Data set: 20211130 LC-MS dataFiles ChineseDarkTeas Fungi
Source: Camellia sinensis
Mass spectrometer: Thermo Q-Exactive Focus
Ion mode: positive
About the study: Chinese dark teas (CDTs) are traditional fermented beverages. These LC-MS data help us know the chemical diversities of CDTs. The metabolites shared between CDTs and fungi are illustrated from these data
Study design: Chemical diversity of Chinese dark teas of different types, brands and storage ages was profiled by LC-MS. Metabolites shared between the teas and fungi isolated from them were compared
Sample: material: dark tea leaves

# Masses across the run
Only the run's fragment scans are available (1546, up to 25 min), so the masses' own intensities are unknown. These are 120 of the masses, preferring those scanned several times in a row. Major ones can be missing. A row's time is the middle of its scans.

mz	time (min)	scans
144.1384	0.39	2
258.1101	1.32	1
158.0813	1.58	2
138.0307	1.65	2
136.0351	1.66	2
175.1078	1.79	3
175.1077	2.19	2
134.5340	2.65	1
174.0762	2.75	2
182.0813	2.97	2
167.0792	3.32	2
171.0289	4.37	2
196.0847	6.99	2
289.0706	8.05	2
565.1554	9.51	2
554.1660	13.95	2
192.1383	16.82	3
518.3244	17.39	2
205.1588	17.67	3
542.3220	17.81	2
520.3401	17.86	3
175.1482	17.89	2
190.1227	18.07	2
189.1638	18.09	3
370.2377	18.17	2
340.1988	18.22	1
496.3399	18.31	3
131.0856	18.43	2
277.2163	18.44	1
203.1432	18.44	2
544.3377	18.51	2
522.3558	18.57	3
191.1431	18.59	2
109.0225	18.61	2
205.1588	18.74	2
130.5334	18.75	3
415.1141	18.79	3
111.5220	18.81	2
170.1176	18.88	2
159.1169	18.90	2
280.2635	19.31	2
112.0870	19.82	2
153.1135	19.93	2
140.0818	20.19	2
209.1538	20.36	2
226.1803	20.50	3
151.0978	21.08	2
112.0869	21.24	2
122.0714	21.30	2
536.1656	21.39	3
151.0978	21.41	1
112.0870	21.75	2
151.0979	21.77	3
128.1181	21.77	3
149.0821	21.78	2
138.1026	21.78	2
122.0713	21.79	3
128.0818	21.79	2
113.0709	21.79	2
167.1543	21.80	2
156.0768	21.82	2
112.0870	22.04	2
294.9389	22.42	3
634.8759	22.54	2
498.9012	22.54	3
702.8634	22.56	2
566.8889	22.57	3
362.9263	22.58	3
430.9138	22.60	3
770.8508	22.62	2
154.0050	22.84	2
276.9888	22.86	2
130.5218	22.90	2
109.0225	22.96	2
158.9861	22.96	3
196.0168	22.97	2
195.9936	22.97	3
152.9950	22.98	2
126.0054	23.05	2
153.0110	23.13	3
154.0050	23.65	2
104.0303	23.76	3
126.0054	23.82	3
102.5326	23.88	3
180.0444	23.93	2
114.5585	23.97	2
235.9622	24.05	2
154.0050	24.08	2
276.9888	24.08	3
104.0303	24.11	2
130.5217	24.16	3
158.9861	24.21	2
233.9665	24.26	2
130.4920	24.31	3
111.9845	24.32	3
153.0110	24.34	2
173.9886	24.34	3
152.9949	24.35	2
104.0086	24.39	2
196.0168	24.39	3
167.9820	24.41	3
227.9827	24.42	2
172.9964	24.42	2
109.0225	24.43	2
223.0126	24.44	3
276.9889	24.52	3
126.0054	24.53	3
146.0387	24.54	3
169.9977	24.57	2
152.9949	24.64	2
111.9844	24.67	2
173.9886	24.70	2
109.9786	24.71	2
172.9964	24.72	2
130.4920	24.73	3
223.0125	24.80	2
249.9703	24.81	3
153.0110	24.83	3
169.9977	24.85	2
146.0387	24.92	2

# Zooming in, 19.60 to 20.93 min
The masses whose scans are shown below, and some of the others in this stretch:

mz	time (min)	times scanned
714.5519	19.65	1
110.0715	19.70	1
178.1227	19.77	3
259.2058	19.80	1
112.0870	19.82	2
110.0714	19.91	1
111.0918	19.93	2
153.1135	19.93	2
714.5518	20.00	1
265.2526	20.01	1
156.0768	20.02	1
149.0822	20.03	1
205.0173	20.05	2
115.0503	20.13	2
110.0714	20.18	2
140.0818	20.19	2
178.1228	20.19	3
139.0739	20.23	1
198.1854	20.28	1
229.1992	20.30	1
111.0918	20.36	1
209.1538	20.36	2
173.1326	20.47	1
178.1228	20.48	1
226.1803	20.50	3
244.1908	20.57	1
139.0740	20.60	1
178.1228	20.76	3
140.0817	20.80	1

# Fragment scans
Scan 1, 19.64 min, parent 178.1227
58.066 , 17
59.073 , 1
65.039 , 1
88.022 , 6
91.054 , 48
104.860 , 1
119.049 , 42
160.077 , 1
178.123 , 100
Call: Tentatively trimethyl(phenacyl)azanium, C[N+](C)(C)CC(=O)c1ccccc1 (C11H16NO, [M]+). Confidence 0.52.
Annotated peaks: m/z 178.123 C11H16NO+ (precursor); m/z 119.049 C8H7O+; m/z 91.054 C7H7+; m/z 58.066 C3H8N+
Candidates for C11H16NO [M]+, with the chance of each: 0.52 trimethyl(phenacyl)azanium, C[N+](C)(C)CC(=O)c1ccccc1; 0.48 something else

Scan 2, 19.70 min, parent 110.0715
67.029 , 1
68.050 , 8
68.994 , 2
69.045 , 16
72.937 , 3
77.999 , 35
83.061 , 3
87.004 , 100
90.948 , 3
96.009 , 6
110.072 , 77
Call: Likely formula C5H7N3 ([M+H]+, ion C5H8N3+). Some main peaks are unassigned, so the spectrum may be mixed.

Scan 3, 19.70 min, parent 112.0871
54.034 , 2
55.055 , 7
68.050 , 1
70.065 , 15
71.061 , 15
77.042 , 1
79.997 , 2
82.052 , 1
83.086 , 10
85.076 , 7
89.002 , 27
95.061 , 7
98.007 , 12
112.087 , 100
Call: The ion is C5H10N3+. Confidence 1.00. Likely class: Azoles.
Annotated peaks: m/z 112.087 C5H10N3+ (precursor); m/z 95.061 C5H7N2+; m/z 85.076 C4H9N2+; m/z 71.061 C3H7N2+; m/z 70.065 C4H8N+; m/z 68.050 C4H6N+; m/z 55.055 C4H7+; m/z 54.034 C3H4N+

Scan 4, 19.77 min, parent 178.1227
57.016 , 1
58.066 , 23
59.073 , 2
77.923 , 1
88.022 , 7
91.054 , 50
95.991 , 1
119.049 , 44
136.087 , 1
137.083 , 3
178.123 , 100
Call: The ion is C11H16NO+. Confidence 1.00.
Annotated peaks: m/z 178.123 C11H16NO+ (precursor); m/z 119.049 C8H7O+; m/z 91.054 C7H7+; m/z 58.066 C3H8N+
Candidates for C11H16NO [M]+, with the chance of each: 0.45 trimethyl(phenacyl)azanium, C[N+](C)(C)CC(=O)c1ccccc1; 0.07 (4-formylphenyl)methyl-trimethylazanium, C[N+](C)(C)Cc1ccc(C=O)cc1; 0.04 trimethyl-(2-oxo-1-phenylethyl)azanium, C[N+](C)(C)C(C=O)c1ccccc1; 0.44 something else

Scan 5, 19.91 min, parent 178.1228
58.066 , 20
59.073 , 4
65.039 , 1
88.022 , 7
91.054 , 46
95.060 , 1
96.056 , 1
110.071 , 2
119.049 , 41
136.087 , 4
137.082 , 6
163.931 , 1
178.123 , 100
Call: The ion is C11H16NO+. Confidence 1.00.
Annotated peaks: m/z 178.123 C11H16NO+ (precursor); m/z 119.049 C8H7O+; m/z 91.054 C7H7+; m/z 58.066 C3H8N+
Candidates for C11H16NO [M]+, with the chance of each: 0.45 trimethyl(phenacyl)azanium, C[N+](C)(C)CC(=O)c1ccccc1; 0.07 (4-formylphenyl)methyl-trimethylazanium, C[N+](C)(C)Cc1ccc(C=O)cc1; 0.04 trimethyl-(2-oxo-1-phenylethyl)azanium, C[N+](C)(C)C(C=O)c1ccccc1; 0.44 something else

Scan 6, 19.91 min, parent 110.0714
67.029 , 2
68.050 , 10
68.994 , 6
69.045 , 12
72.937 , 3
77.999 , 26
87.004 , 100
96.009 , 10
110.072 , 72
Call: Likely formula C5H7N3 ([M+H]+, ion C5H8N3+). Some main peaks are unassigned, so the spectrum may be mixed.

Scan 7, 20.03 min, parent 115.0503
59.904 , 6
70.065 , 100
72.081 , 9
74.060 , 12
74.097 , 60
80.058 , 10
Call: The ion is C4H7N2O2+.

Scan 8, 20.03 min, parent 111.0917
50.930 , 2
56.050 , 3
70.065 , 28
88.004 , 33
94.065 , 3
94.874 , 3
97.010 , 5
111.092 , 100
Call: The ion is C6H11N2+.

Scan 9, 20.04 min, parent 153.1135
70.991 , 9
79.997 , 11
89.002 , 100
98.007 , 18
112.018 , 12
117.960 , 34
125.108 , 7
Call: The ion is C7H13N4+. This scan alone may not settle the call. Some main peaks are unassigned, so the spectrum may be mixed.

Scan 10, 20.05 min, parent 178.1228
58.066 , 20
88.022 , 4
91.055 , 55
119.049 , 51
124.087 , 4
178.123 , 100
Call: The ion is C11H16NO+. Confidence 1.00.
Annotated peaks: m/z 178.123 C11H16NO+ (precursor); m/z 119.049 C8H7O+; m/z 91.055 C7H7+; m/z 58.066 C3H8N+
Candidates for C11H16NO [M]+, with the chance of each: 0.34 (3-formylphenyl)methyl-trimethylazanium, C[N+](C)(C)Cc1cccc(C=O)c1; 0.27 (2-formylphenyl)methyl-trimethylazanium, C[N+](C)(C)Cc1ccccc1C=O; 0.16 trimethyl(phenacyl)azanium, C[N+](C)(C)CC(=O)c1ccccc1; 0.04 (4-formylphenyl)methyl-trimethylazanium, C[N+](C)(C)Cc1ccc(C=O)cc1; 0.19 something else

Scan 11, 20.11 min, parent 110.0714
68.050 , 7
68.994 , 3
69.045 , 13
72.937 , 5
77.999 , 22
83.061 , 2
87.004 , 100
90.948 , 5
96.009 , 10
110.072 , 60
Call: Likely formula C5H7N3 ([M+H]+, ion C5H8N3+). Some main peaks are unassigned, so the spectrum may be mixed.

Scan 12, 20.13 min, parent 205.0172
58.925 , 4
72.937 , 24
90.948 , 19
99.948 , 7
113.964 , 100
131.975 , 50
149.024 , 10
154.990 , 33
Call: Likely inorganic or metal-containing ion. Confidence 0.80.

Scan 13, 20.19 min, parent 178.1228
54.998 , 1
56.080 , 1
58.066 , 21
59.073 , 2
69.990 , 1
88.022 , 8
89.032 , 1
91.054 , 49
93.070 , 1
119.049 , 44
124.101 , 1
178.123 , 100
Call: The ion is C11H16NO+. Confidence 1.00.
Annotated peaks: m/z 178.123 C11H16NO+ (precursor); m/z 119.049 C8H7O+; m/z 91.054 C7H7+; m/z 58.066 C3H8N+
Candidates for C11H16NO [M]+, with the chance of each: 0.34 (3-formylphenyl)methyl-trimethylazanium, C[N+](C)(C)Cc1cccc(C=O)c1; 0.27 (2-formylphenyl)methyl-trimethylazanium, C[N+](C)(C)Cc1ccccc1C=O; 0.16 trimethyl(phenacyl)azanium, C[N+](C)(C)CC(=O)c1ccccc1; 0.04 (4-formylphenyl)methyl-trimethylazanium, C[N+](C)(C)Cc1ccc(C=O)cc1; 0.19 something else

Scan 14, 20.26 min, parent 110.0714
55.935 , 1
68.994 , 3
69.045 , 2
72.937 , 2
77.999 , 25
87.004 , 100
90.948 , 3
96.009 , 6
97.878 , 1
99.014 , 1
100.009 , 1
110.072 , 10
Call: The ion is C5H8N3+. This scan alone may not settle the call. Some main peaks are unassigned, so the spectrum may be mixed.

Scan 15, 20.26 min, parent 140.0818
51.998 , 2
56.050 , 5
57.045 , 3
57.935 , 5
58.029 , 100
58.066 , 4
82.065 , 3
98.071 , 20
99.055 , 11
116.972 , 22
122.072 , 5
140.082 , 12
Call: The ion is C6H10N3O+. Confidence 1.00.
Annotated peaks: m/z 140.082 C6H10N3O+ (precursor); m/z 122.072 C6H8N3+; m/z 99.055 C4H7N2O+; m/z 98.071 C4H8N3+; m/z 58.029 C2H4NO+; m/z 56.050 C3H6N+

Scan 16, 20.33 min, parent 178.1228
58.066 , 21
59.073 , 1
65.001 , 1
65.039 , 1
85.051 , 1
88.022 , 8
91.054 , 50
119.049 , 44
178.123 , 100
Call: The ion is C11H16NO+. Confidence 1.00.
Annotated peaks: m/z 178.123 C11H16NO+ (precursor); m/z 119.049 C8H7O+; m/z 91.054 C7H7+; m/z 58.066 C3H8N+
Candidates for C11H16NO [M]+, with the chance of each: 0.34 (3-formylphenyl)methyl-trimethylazanium, C[N+](C)(C)Cc1cccc(C=O)c1; 0.27 (2-formylphenyl)methyl-trimethylazanium, C[N+](C)(C)Cc1ccccc1C=O; 0.16 trimethyl(phenacyl)azanium, C[N+](C)(C)CC(=O)c1ccccc1; 0.04 (4-formylphenyl)methyl-trimethylazanium, C[N+](C)(C)Cc1ccc(C=O)cc1; 0.19 something else

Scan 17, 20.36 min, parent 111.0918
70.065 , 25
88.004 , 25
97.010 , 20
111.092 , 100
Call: The ion is C6H11N2+.

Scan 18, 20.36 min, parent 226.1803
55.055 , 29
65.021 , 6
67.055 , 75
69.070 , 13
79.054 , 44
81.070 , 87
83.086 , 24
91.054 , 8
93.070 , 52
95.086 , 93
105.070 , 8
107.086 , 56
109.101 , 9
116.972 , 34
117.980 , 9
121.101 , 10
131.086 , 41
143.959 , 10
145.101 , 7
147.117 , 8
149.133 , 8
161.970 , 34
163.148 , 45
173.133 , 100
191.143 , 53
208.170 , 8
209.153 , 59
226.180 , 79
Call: The ion is C13H24NO2+. Confidence 1.00.
Annotated peaks: m/z 226.180 C13H24NO2+ (precursor); m/z 209.153 C13H21O2+; m/z 208.170 C13H22NO+; m/z 191.143 C13H19O+; m/z 173.133 C13H17+; m/z 163.148 C12H19+; m/z 149.133 C11H17+; m/z 147.117 C11H15+; m/z 145.101 C11H13+; m/z 131.086 C10H11+; m/z 121.101 C9H13+; m/z 109.101 C8H13+; m/z 107.086 C8H11+; m/z 105.070 C8H9+; m/z 95.086 C7H11+; m/z 93.070 C7H9+; m/z 91.054 C7H7+; m/z 83.086 C6H11+; m/z 81.070 C6H9+; m/z 79.054 C6H7+; m/z 69.070 C5H9+; m/z 67.055 C5H7+; m/z 55.055 C4H7+

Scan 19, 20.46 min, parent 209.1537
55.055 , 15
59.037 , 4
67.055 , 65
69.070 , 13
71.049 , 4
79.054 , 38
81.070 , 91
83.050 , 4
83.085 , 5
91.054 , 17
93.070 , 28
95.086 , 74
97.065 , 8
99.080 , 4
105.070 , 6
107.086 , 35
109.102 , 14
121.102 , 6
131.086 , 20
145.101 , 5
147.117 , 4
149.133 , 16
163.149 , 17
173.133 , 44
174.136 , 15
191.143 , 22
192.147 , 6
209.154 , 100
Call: The ion is C13H21O2+. Confidence 1.00.
Annotated peaks: m/z 209.154 C13H21O2+ (precursor); m/z 191.143 C13H19O+; m/z 173.133 C13H17+; m/z 163.149 C12H19+; m/z 149.133 C11H17+; m/z 147.117 C11H15+; m/z 145.101 C11H13+; m/z 131.086 C10H11+; m/z 121.102 C9H13+; m/z 109.102 C8H13+; m/z 107.086 C8H11+; m/z 105.070 C8H9+; m/z 99.080 C6H11O+; m/z 97.065 C6H9O+; m/z 95.086 C7H11+; m/z 93.070 C7H9+; m/z 91.054 C7H7+; m/z 83.085 C6H11+; m/z 83.050 C5H7O+; m/z 81.070 C6H9+; m/z 79.054 C6H7+; m/z 71.049 C4H7O+; m/z 69.070 C5H9+; m/z 67.055 C5H7+; m/z 55.055 C4H7+

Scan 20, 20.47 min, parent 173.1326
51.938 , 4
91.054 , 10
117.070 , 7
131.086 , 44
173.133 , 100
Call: The ion is C13H17+. Confidence 1.00.
Annotated peaks: m/z 173.133 C13H17+ (precursor); m/z 131.086 C10H11+; m/z 117.070 C9H9+; m/z 91.054 C7H7+

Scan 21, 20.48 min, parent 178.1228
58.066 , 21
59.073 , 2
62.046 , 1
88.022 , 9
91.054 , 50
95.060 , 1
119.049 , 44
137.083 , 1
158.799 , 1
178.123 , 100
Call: The ion is C11H16NO+. Confidence 1.00.
Annotated peaks: m/z 178.123 C11H16NO+ (precursor); m/z 119.049 C8H7O+; m/z 91.054 C7H7+; m/z 58.066 C3H8N+
Candidates for C11H16NO [M]+, with the chance of each: 0.45 trimethyl(phenacyl)azanium, C[N+](C)(C)CC(=O)c1ccccc1; 0.07 (4-formylphenyl)methyl-trimethylazanium, C[N+](C)(C)Cc1ccc(C=O)cc1; 0.04 trimethyl-(2-oxo-1-phenylethyl)azanium, C[N+](C)(C)C(C=O)c1ccccc1; 0.44 something else

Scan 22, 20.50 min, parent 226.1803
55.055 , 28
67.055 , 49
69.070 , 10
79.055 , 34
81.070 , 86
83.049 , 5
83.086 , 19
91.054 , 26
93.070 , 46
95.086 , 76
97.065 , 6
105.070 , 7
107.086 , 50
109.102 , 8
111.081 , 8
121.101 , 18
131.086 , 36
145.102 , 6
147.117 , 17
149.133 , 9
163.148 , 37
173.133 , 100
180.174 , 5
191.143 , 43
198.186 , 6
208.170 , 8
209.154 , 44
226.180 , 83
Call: The ion is C13H24NO2+. Confidence 1.00.
Annotated peaks: m/z 226.180 C13H24NO2+ (precursor); m/z 209.154 C13H21O2+; m/z 208.170 C13H22NO+; m/z 198.186 C12H24NO+; m/z 191.143 C13H19O+; m/z 180.174 C12H22N+; m/z 173.133 C13H17+; m/z 163.148 C12H19+; m/z 149.133 C11H17+; m/z 147.117 C11H15+; m/z 145.102 C11H13+; m/z 131.086 C10H11+; m/z 121.101 C9H13+; m/z 111.081 C7H11O+; m/z 109.102 C8H13+; m/z 107.086 C8H11+; m/z 105.070 C8H9+; m/z 97.065 C6H9O+; m/z 95.086 C7H11+; m/z 93.070 C7H9+; m/z 91.054 C7H7+; m/z 83.086 C6H11+; m/z 83.049 C5H7O+; m/z 81.070 C6H9+; m/z 79.055 C6H7+; m/z 69.070 C5H9+; m/z 67.055 C5H7+; m/z 55.055 C4H7+

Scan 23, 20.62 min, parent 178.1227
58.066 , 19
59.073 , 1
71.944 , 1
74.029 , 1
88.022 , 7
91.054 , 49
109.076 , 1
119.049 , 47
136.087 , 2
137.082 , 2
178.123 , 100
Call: The ion is C11H16NO+. Confidence 1.00.
Annotated peaks: m/z 178.123 C11H16NO+ (precursor); m/z 119.049 C8H7O+; m/z 91.054 C7H7+; m/z 58.066 C3H8N+
Candidates for C11H16NO [M]+, with the chance of each: 0.45 trimethyl(phenacyl)azanium, C[N+](C)(C)CC(=O)c1ccccc1; 0.07 (4-formylphenyl)methyl-trimethylazanium, C[N+](C)(C)Cc1ccc(C=O)cc1; 0.04 trimethyl-(2-oxo-1-phenylethyl)azanium, C[N+](C)(C)C(C=O)c1ccccc1; 0.44 something else

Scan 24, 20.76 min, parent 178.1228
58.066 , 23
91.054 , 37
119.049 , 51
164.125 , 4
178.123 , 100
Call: The ion is C11H16NO+. Confidence 1.00. Likely class: Benzene and substituted derivatives.
Annotated peaks: m/z 178.123 C11H16NO+ (precursor); m/z 119.049 C8H7O+; m/z 91.054 C7H7+; m/z 58.066 C3H8N+
Candidates for C11H16NO [M]+, with the chance of each: 0.34 (3-formylphenyl)methyl-trimethylazanium, C[N+](C)(C)Cc1cccc(C=O)c1; 0.27 (2-formylphenyl)methyl-trimethylazanium, C[N+](C)(C)Cc1ccccc1C=O; 0.16 trimethyl(phenacyl)azanium, C[N+](C)(C)CC(=O)c1ccccc1; 0.04 (4-formylphenyl)methyl-trimethylazanium, C[N+](C)(C)Cc1ccc(C=O)cc1; 0.19 something else

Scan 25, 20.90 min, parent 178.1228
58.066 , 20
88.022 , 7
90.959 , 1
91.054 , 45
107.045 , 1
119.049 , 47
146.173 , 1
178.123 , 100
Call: The ion is C11H16NO+. Confidence 1.00.
Annotated peaks: m/z 178.123 C11H16NO+ (precursor); m/z 119.049 C8H7O+; m/z 91.054 C7H7+; m/z 58.066 C3H8N+
Candidates for C11H16NO [M]+, with the chance of each: 0.34 (3-formylphenyl)methyl-trimethylazanium, C[N+](C)(C)Cc1cccc(C=O)c1; 0.27 (2-formylphenyl)methyl-trimethylazanium, C[N+](C)(C)Cc1ccccc1C=O; 0.16 trimethyl(phenacyl)azanium, C[N+](C)(C)CC(=O)c1ccccc1; 0.04 (4-formylphenyl)methyl-trimethylazanium, C[N+](C)(C)Cc1ccc(C=O)cc1; 0.19 something else

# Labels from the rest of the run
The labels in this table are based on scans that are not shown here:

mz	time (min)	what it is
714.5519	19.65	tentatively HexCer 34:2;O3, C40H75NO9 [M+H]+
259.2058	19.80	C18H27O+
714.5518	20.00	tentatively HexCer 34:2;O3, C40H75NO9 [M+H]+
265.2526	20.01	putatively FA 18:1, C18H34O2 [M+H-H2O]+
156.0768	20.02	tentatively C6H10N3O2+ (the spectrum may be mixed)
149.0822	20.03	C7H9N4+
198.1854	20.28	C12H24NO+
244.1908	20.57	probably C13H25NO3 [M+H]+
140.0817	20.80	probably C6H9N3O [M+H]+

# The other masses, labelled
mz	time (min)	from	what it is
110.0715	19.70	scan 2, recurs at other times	probably C5H7N3 [M+H]+ (the spectrum may be mixed) (perhaps background, or a peak's tail)
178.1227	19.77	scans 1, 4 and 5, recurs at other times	tentatively trimethyl(phenacyl)azanium, C11H16NO [M]+ (perhaps background, or a peak's tail)
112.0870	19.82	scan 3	C5H10N3+
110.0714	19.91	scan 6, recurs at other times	probably C5H7N3 [M+H]+ (the spectrum may be mixed) (perhaps background, or a peak's tail)
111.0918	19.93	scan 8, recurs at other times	probably C6H11N2+ (perhaps background, or a peak's tail)
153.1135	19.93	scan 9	probably C7H13N4+ (the spectrum may be mixed)
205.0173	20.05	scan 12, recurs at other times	probably an inorganic or metal-containing ion (perhaps background, or a peak's tail)
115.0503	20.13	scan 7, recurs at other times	probably C4H7N2O2+ (perhaps background, or a peak's tail)
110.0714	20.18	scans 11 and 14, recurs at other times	probably C5H7N3 [M+H]+ (the spectrum may be mixed) (perhaps background, or a peak's tail)
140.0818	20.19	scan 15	C6H10N3O+
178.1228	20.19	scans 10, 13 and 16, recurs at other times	C11H16NO+ (perhaps background, or a peak's tail)
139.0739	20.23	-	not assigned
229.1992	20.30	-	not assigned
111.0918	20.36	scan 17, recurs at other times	probably C6H11N2+ (perhaps background, or a peak's tail)
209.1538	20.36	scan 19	C13H21O2+
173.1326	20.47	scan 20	C13H17+
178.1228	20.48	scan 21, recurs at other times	C11H16NO+ (perhaps background, or a peak's tail)
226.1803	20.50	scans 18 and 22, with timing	probably [M+H-H2O]+ of the molecule that gives 244.1908 (C13H25NO3)
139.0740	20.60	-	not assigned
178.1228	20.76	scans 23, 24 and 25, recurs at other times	C11H16NO+ (perhaps background, or a peak's tail)

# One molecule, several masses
- At 20.57 min, 2 masses probably come from one molecule, C13H25NO3: 244.1908 [M+H]+ and 226.1803 [M+H-H2O]+.